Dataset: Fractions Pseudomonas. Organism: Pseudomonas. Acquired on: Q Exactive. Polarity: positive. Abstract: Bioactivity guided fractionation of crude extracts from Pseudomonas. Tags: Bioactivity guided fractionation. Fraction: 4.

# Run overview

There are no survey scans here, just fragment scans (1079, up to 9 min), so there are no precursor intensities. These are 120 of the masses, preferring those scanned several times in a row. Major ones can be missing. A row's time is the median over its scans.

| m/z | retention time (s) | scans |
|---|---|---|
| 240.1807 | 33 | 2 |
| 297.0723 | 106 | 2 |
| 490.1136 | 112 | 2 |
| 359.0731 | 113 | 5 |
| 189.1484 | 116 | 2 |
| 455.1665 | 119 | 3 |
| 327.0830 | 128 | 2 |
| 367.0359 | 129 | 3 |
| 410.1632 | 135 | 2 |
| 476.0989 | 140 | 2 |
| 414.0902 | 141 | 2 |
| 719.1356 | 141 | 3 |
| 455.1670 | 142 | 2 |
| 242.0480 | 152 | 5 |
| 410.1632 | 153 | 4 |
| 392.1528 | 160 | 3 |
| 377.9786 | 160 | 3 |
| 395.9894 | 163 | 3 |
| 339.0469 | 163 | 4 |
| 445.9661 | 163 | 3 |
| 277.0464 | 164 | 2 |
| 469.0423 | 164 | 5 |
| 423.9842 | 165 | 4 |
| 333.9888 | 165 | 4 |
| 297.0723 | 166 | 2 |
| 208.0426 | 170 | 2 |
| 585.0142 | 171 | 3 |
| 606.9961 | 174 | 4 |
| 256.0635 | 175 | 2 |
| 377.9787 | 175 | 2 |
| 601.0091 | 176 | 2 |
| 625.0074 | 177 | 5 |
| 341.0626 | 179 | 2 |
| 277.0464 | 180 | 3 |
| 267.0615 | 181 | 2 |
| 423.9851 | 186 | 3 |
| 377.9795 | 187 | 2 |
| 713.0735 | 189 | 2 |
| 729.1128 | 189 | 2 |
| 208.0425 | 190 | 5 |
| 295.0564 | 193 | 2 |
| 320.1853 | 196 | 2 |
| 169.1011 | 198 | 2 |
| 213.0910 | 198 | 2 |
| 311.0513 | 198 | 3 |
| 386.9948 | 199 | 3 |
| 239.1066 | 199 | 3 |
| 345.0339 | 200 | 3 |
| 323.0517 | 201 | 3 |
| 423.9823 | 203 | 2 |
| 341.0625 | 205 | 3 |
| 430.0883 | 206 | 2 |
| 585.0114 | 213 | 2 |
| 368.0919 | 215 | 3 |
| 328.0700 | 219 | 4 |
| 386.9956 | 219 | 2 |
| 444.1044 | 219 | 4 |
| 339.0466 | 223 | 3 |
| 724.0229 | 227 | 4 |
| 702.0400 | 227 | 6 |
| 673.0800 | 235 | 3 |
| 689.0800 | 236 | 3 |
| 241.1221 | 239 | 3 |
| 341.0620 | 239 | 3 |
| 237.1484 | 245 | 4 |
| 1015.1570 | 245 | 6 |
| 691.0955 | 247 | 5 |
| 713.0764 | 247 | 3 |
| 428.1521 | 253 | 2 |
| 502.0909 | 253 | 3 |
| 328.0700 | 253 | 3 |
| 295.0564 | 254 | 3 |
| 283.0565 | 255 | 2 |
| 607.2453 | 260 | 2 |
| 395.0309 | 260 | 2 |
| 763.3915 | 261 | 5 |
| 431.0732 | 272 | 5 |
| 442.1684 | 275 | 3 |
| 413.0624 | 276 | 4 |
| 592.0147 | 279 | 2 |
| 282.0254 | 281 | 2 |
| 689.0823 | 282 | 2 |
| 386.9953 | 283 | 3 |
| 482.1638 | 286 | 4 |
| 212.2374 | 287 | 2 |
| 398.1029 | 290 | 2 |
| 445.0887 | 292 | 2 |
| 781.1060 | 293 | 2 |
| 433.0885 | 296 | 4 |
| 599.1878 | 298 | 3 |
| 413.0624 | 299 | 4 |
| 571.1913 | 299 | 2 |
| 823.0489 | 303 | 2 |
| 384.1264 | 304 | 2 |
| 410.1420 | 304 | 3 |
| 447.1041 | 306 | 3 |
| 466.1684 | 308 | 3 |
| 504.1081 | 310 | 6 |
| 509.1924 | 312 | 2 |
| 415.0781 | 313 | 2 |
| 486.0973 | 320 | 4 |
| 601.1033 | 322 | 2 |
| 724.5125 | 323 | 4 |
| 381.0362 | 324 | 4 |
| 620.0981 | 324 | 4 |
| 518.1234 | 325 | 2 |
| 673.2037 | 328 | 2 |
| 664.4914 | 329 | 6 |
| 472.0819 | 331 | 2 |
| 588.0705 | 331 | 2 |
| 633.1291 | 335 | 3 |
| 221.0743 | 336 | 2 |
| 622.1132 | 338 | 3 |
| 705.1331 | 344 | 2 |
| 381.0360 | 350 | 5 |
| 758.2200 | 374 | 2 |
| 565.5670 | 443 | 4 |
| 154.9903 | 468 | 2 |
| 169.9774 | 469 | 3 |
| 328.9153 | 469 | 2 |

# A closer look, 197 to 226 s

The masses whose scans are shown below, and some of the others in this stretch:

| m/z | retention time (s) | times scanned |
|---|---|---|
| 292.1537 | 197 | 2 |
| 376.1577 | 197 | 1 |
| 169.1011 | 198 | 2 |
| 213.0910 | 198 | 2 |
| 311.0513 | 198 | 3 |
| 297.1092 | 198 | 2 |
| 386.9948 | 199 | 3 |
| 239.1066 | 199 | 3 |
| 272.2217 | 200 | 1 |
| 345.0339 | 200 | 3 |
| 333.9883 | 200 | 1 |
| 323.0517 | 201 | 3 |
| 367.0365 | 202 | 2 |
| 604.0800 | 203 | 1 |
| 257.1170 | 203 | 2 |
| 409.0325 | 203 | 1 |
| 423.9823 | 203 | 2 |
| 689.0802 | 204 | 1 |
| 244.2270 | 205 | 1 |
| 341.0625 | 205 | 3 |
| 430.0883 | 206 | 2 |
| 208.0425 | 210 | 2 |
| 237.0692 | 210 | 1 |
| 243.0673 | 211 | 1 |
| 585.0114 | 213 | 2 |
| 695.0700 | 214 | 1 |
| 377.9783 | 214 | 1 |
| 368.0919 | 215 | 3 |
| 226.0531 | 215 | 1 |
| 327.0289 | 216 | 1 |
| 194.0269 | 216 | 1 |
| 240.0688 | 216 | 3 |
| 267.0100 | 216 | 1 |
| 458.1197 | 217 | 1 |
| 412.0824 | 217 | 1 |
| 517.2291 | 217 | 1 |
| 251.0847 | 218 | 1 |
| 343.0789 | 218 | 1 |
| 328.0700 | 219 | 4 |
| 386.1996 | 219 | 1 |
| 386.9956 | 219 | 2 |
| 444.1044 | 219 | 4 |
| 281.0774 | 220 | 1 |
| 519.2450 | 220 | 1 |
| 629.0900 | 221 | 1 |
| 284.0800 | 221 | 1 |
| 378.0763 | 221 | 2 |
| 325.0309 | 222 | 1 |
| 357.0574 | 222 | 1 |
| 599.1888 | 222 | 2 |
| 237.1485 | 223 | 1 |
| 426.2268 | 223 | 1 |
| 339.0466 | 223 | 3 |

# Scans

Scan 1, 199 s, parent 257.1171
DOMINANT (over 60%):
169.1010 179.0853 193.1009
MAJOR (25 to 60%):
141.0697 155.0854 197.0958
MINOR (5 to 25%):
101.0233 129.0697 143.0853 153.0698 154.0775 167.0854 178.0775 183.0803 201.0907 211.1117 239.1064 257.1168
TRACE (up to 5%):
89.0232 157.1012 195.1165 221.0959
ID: The ion is C16H17O3+.
Ranked candidates: 2-(6-oxo-7,8,9,10-tetrahydrophenanthren-8a-yl)acetic acid, O=C(O)CC12CCC(=O)C=C1c1ccccc1CC2 as [M+H]+: 3% | 3-[1-(2-carboxyethyl)-4H-naphthalen-1-yl]propanoic acid, O=C(O)CCC1(CCC(=O)O)C=CCc2ccccc21 as [M+H-H2O]+: 3% | 2-(4-methyl-1,2-dihydrobenzo[f]isochromen-4-yl)acetic acid, CC1(CC(=O)O)OCCc2c1ccc1ccccc21 as [M+H]+: 3% | O=C(O)CC1CC2CCc3ccccc3C2=CC1=O as [M+H]+: 3% | other: 88%

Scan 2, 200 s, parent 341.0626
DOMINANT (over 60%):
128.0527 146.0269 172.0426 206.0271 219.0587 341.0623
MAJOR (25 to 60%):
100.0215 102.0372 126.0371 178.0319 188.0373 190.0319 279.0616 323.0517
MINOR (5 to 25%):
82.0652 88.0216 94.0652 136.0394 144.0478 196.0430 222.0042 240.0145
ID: C14H17N2O4S2+; most likely C14H16N2O4S2 as [M+H]+. No structure assigned.

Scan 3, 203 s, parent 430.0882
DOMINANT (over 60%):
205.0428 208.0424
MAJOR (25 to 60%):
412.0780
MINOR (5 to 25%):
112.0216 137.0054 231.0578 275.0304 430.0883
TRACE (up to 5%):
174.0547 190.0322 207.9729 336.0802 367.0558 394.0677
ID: C20H20N3O4S2+; most likely C20H19N3O4S2 as [M+H]+. No structure assigned.

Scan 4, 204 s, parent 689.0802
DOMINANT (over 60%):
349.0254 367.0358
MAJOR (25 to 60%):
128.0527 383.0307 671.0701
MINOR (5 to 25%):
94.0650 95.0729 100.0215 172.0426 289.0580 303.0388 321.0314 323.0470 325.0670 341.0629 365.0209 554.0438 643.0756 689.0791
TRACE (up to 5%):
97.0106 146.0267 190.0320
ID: Mass differences fit H2O to 671.0701. Low-mass fragments fit 94.0650 C6H8N+. No formula scored well. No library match.

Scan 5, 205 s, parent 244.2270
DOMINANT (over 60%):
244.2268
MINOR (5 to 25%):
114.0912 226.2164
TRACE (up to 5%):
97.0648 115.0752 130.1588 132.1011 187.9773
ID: The ion is C14H30NO2+.

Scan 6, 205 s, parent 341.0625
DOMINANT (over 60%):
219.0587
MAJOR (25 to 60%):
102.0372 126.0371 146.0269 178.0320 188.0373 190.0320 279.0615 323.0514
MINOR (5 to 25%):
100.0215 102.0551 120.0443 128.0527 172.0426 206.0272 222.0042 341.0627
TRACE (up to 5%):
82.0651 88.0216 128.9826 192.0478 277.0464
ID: C14H17N2O4S2+; most likely C14H16N2O4S2 as [M+H]+. No structure assigned.

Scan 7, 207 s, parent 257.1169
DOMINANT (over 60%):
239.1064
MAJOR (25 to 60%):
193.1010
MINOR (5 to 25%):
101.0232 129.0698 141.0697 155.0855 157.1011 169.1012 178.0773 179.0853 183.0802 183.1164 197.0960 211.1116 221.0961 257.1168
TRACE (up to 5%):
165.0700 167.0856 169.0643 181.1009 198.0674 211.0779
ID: The ion is C16H17O3+.
Ranked candidates: 2-(6-oxo-7,8,9,10-tetrahydrophenanthren-8a-yl)acetic acid, O=C(O)CC12CCC(=O)C=C1c1ccccc1CC2 as [M+H]+: 3% | 3-[1-(2-carboxyethyl)-4H-naphthalen-1-yl]propanoic acid, O=C(O)CCC1(CCC(=O)O)C=CCc2ccccc21 as [M+H-H2O]+: 3% | 2-(4-methyl-1,2-dihydrobenzo[f]isochromen-4-yl)acetic acid, CC1(CC(=O)O)OCCc2c1ccc1ccccc21 as [M+H]+: 3% | O=C(O)CC1CC2CCc3ccccc3C2=CC1=O as [M+H]+: 3% | other: 88%

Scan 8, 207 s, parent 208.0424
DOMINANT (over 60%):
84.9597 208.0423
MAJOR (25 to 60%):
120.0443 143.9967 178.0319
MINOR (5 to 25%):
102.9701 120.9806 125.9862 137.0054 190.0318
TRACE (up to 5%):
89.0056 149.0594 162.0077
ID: Mass differences fit H2O to 190.0318, CH2O to 178.0319. C10H10NO2S+; most likely C10H9NO2S as [M+H]+. No structure assigned.

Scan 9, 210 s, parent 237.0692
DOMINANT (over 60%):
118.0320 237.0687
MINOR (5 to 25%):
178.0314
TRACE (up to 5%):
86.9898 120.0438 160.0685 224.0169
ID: C11H13N2O2S+; most likely C11H12N2O2S as [M+H]+. No structure assigned.
Ranked candidates for C11H12N2O2S [M+H]+: CNC(=O)C1CSC(c2ccccc2O)=N1 (in silico): 19% | other: 81%

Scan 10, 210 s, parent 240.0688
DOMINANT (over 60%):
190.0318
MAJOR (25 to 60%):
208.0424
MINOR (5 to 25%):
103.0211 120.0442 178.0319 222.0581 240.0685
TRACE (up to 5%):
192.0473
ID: C11H14NO3S+; most likely C11H13NO3S as [M+H]+. No structure assigned.
Ranked candidates for C11H13NO3S [M+H]+: COC(O)C1CSC(c2ccccc2O)=N1 (in silico): 9% | COCC1(O)CSC(c2ccccc2O)=N1 (in silico): 4% | COC1(CO)CSC(c2ccccc2O)=N1 (in silico): 3% | COC1SC(c2ccccc2O)=NC1CO (in silico): 3% | other: 81%

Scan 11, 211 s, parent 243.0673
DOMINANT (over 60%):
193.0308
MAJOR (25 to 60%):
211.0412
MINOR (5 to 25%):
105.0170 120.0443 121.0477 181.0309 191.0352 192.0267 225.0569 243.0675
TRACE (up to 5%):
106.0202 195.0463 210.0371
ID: Mass differences fit H2O to 225.0569, CH4O to 211.0412. Formula candidates: C11H15O4S+, score 0.10. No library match.

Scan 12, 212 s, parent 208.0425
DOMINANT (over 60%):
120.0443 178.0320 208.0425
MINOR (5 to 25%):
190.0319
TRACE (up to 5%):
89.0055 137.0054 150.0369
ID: The ion is C10H10NO2S+.

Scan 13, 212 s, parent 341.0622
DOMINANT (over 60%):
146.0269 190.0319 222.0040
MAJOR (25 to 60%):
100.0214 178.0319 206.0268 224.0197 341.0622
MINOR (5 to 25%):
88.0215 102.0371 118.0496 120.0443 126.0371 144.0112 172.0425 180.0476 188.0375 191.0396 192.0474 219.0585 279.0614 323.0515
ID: C14H17N2O4S2+; most likely C14H16N2O4S2 as [M+H]+. No structure assigned. Class: Carboxylic acids and derivatives.

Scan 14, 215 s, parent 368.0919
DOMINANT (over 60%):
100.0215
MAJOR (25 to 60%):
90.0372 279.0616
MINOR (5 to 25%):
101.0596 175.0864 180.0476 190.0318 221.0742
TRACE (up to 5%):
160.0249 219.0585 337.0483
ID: Low-mass fragments fit 101.0596 C5H9O2+. Formula candidates: C15H18N3O6S+, score 0.28. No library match.

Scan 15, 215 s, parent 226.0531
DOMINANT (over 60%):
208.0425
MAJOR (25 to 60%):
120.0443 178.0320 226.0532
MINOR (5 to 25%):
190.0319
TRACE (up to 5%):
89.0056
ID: C10H12NO3S+; most likely C10H11NO3S as [M+H]+. No structure assigned.
Ranked candidates for C10H11NO3S [M+H]+: OCC1N=C(c2ccccc2O)SC1O (in silico): 5% | Oc1ccccc1C1=NC(C(O)O)CS1 (in silico): 4% | OCC1(O)CSC(c2ccccc2O)=N1 (in silico): 3% | other: 88%

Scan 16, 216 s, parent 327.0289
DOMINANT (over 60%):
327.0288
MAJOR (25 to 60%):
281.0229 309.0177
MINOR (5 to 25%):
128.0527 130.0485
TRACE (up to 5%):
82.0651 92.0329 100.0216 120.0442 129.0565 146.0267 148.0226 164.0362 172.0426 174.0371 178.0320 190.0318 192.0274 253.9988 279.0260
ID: Mass differences fit H2O to 309.0177, CH2O2 to 281.0229. Formula candidates: C12H11N2O7S+, score 0.45. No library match.

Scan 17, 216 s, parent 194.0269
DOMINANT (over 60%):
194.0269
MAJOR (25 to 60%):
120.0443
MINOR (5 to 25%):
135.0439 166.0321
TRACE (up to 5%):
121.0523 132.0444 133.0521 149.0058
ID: The ion is C9H8NO2S+.

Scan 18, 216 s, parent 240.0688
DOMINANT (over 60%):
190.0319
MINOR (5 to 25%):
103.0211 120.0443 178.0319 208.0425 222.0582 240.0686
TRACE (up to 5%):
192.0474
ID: C11H14NO3S+; most likely C11H13NO3S as [M+H]+. No structure assigned.
Ranked candidates for C11H13NO3S [M+H]+: COC(O)C1CSC(c2ccccc2O)=N1 (in silico): 9% | COCC1(O)CSC(c2ccccc2O)=N1 (in silico): 4% | COC1(CO)CSC(c2ccccc2O)=N1 (in silico): 3% | COC1SC(c2ccccc2O)=NC1CO (in silico): 3% | other: 81%

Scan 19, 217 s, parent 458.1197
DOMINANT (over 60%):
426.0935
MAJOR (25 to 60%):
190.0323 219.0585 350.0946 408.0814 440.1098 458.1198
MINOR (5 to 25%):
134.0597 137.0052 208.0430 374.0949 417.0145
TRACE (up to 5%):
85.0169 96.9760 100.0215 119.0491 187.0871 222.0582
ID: C22H24N3O4S2+; most likely C22H23N3O4S2 as [M+H]+. No structure assigned.

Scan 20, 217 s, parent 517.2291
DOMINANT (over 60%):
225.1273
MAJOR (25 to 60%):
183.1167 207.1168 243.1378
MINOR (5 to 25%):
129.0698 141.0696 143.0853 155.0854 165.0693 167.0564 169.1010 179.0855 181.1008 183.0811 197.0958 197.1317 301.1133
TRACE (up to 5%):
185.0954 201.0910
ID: Low-mass fragments fit 169.1010 C13H13+, 155.0854 C12H11+, 143.0853 C11H11+, 141.0696 C11H9+, 129.0698 C10H9+. Formula candidates: C24H37O12+, score 0.57. If right, neutral C24H36O12, [M+H]+. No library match.

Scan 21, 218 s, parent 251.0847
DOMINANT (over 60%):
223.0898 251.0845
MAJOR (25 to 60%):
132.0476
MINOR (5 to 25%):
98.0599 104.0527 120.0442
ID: C12H15N2O2S+; most likely C12H14N2O2S as [M+H]+. No structure assigned.

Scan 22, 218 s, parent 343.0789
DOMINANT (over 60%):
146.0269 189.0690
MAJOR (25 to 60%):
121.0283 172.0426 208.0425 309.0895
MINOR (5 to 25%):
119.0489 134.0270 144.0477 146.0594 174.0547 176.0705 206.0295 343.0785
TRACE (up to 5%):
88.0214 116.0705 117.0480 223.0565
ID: C14H19N2O4S2+; most likely C14H18N2O4S2 as [M+H]+. No structure assigned.

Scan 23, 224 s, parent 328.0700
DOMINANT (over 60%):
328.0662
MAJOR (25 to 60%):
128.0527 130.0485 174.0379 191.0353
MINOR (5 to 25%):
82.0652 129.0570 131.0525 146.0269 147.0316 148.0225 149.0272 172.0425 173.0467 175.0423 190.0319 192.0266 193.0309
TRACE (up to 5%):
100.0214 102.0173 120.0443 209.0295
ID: Low-mass fragments fit 82.0652 C5H8N+. No formula scored well. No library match.

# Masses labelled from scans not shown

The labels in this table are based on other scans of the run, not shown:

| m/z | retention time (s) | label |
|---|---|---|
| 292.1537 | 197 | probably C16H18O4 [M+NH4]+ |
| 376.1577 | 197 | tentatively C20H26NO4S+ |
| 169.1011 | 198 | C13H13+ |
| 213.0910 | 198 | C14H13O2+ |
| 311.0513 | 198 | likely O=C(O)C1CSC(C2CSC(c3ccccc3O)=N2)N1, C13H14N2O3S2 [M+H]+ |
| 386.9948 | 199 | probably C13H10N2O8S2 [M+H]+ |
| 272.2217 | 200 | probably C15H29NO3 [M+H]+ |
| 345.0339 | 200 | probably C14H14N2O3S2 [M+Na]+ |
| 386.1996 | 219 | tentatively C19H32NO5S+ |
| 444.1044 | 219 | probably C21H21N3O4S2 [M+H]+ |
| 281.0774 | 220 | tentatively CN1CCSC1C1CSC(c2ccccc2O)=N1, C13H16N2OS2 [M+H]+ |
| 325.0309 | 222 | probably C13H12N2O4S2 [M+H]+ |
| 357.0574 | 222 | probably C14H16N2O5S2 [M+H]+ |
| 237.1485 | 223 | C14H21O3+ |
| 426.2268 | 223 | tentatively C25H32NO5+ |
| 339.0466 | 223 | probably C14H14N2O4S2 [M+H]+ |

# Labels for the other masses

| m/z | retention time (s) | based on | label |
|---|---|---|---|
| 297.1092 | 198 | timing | probably [M+Na]+ of the molecule that gives 292.1537 (C16H18O4) |
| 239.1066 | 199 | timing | probably [M+H-2H2O]+ of the molecule that gives 292.1537 (C16H18O4) |
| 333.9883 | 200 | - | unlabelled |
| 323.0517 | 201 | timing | probably [M+H-H2O]+ of the molecule that gives 341.0625 (C14H16N2O4S2) |
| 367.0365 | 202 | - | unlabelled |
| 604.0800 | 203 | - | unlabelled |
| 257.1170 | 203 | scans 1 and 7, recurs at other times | C16H17O3+ (perhaps background, or a peak's tail) |
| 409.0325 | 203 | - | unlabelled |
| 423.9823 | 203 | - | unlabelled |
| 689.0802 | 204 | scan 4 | unlabelled |
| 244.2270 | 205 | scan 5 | C14H30NO2+ |
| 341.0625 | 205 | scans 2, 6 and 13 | probably C14H16N2O4S2 [M+H]+ |
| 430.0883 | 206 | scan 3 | probably C20H19N3O4S2 [M+H]+ |
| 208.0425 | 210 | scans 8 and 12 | probably C10H9NO2S [M+H]+ |
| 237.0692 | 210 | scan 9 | probably C11H12N2O2S [M+H]+ |
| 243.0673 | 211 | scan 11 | unlabelled |
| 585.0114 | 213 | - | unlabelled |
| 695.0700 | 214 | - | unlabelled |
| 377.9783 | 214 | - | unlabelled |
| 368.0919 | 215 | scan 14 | unlabelled |
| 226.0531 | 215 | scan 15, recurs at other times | probably C10H11NO3S [M+H]+ (perhaps background, or a peak's tail) |
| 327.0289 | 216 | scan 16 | unlabelled |
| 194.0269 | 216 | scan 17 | C9H8NO2S+ |
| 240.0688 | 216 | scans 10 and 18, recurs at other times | probably C11H13NO3S [M+H]+ (perhaps background, or a peak's tail) |
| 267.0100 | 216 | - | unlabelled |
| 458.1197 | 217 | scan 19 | probably C22H23N3O4S2 [M+H]+ |
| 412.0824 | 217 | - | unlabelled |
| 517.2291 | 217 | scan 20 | unlabelled |
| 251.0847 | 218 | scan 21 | probably C12H14N2O2S [M+H]+ |
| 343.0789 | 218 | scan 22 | probably C14H18N2O4S2 [M+H]+ |
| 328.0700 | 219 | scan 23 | unlabelled |
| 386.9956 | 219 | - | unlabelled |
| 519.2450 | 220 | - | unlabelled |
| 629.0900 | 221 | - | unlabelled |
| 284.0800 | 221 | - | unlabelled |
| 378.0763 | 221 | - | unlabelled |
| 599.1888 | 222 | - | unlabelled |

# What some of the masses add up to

- At 197 s, 3 masses probably come from one molecule, C16H18O4: 292.1537 [M+NH4]+, 297.1092 [M+Na]+ and 239.1066 [M+H-2H2O]+.
- At 205 s, 2 masses probably come from one molecule, C14H16N2O4S2: 341.0625 [M+H]+ and 323.0517 [M+H-H2O]+.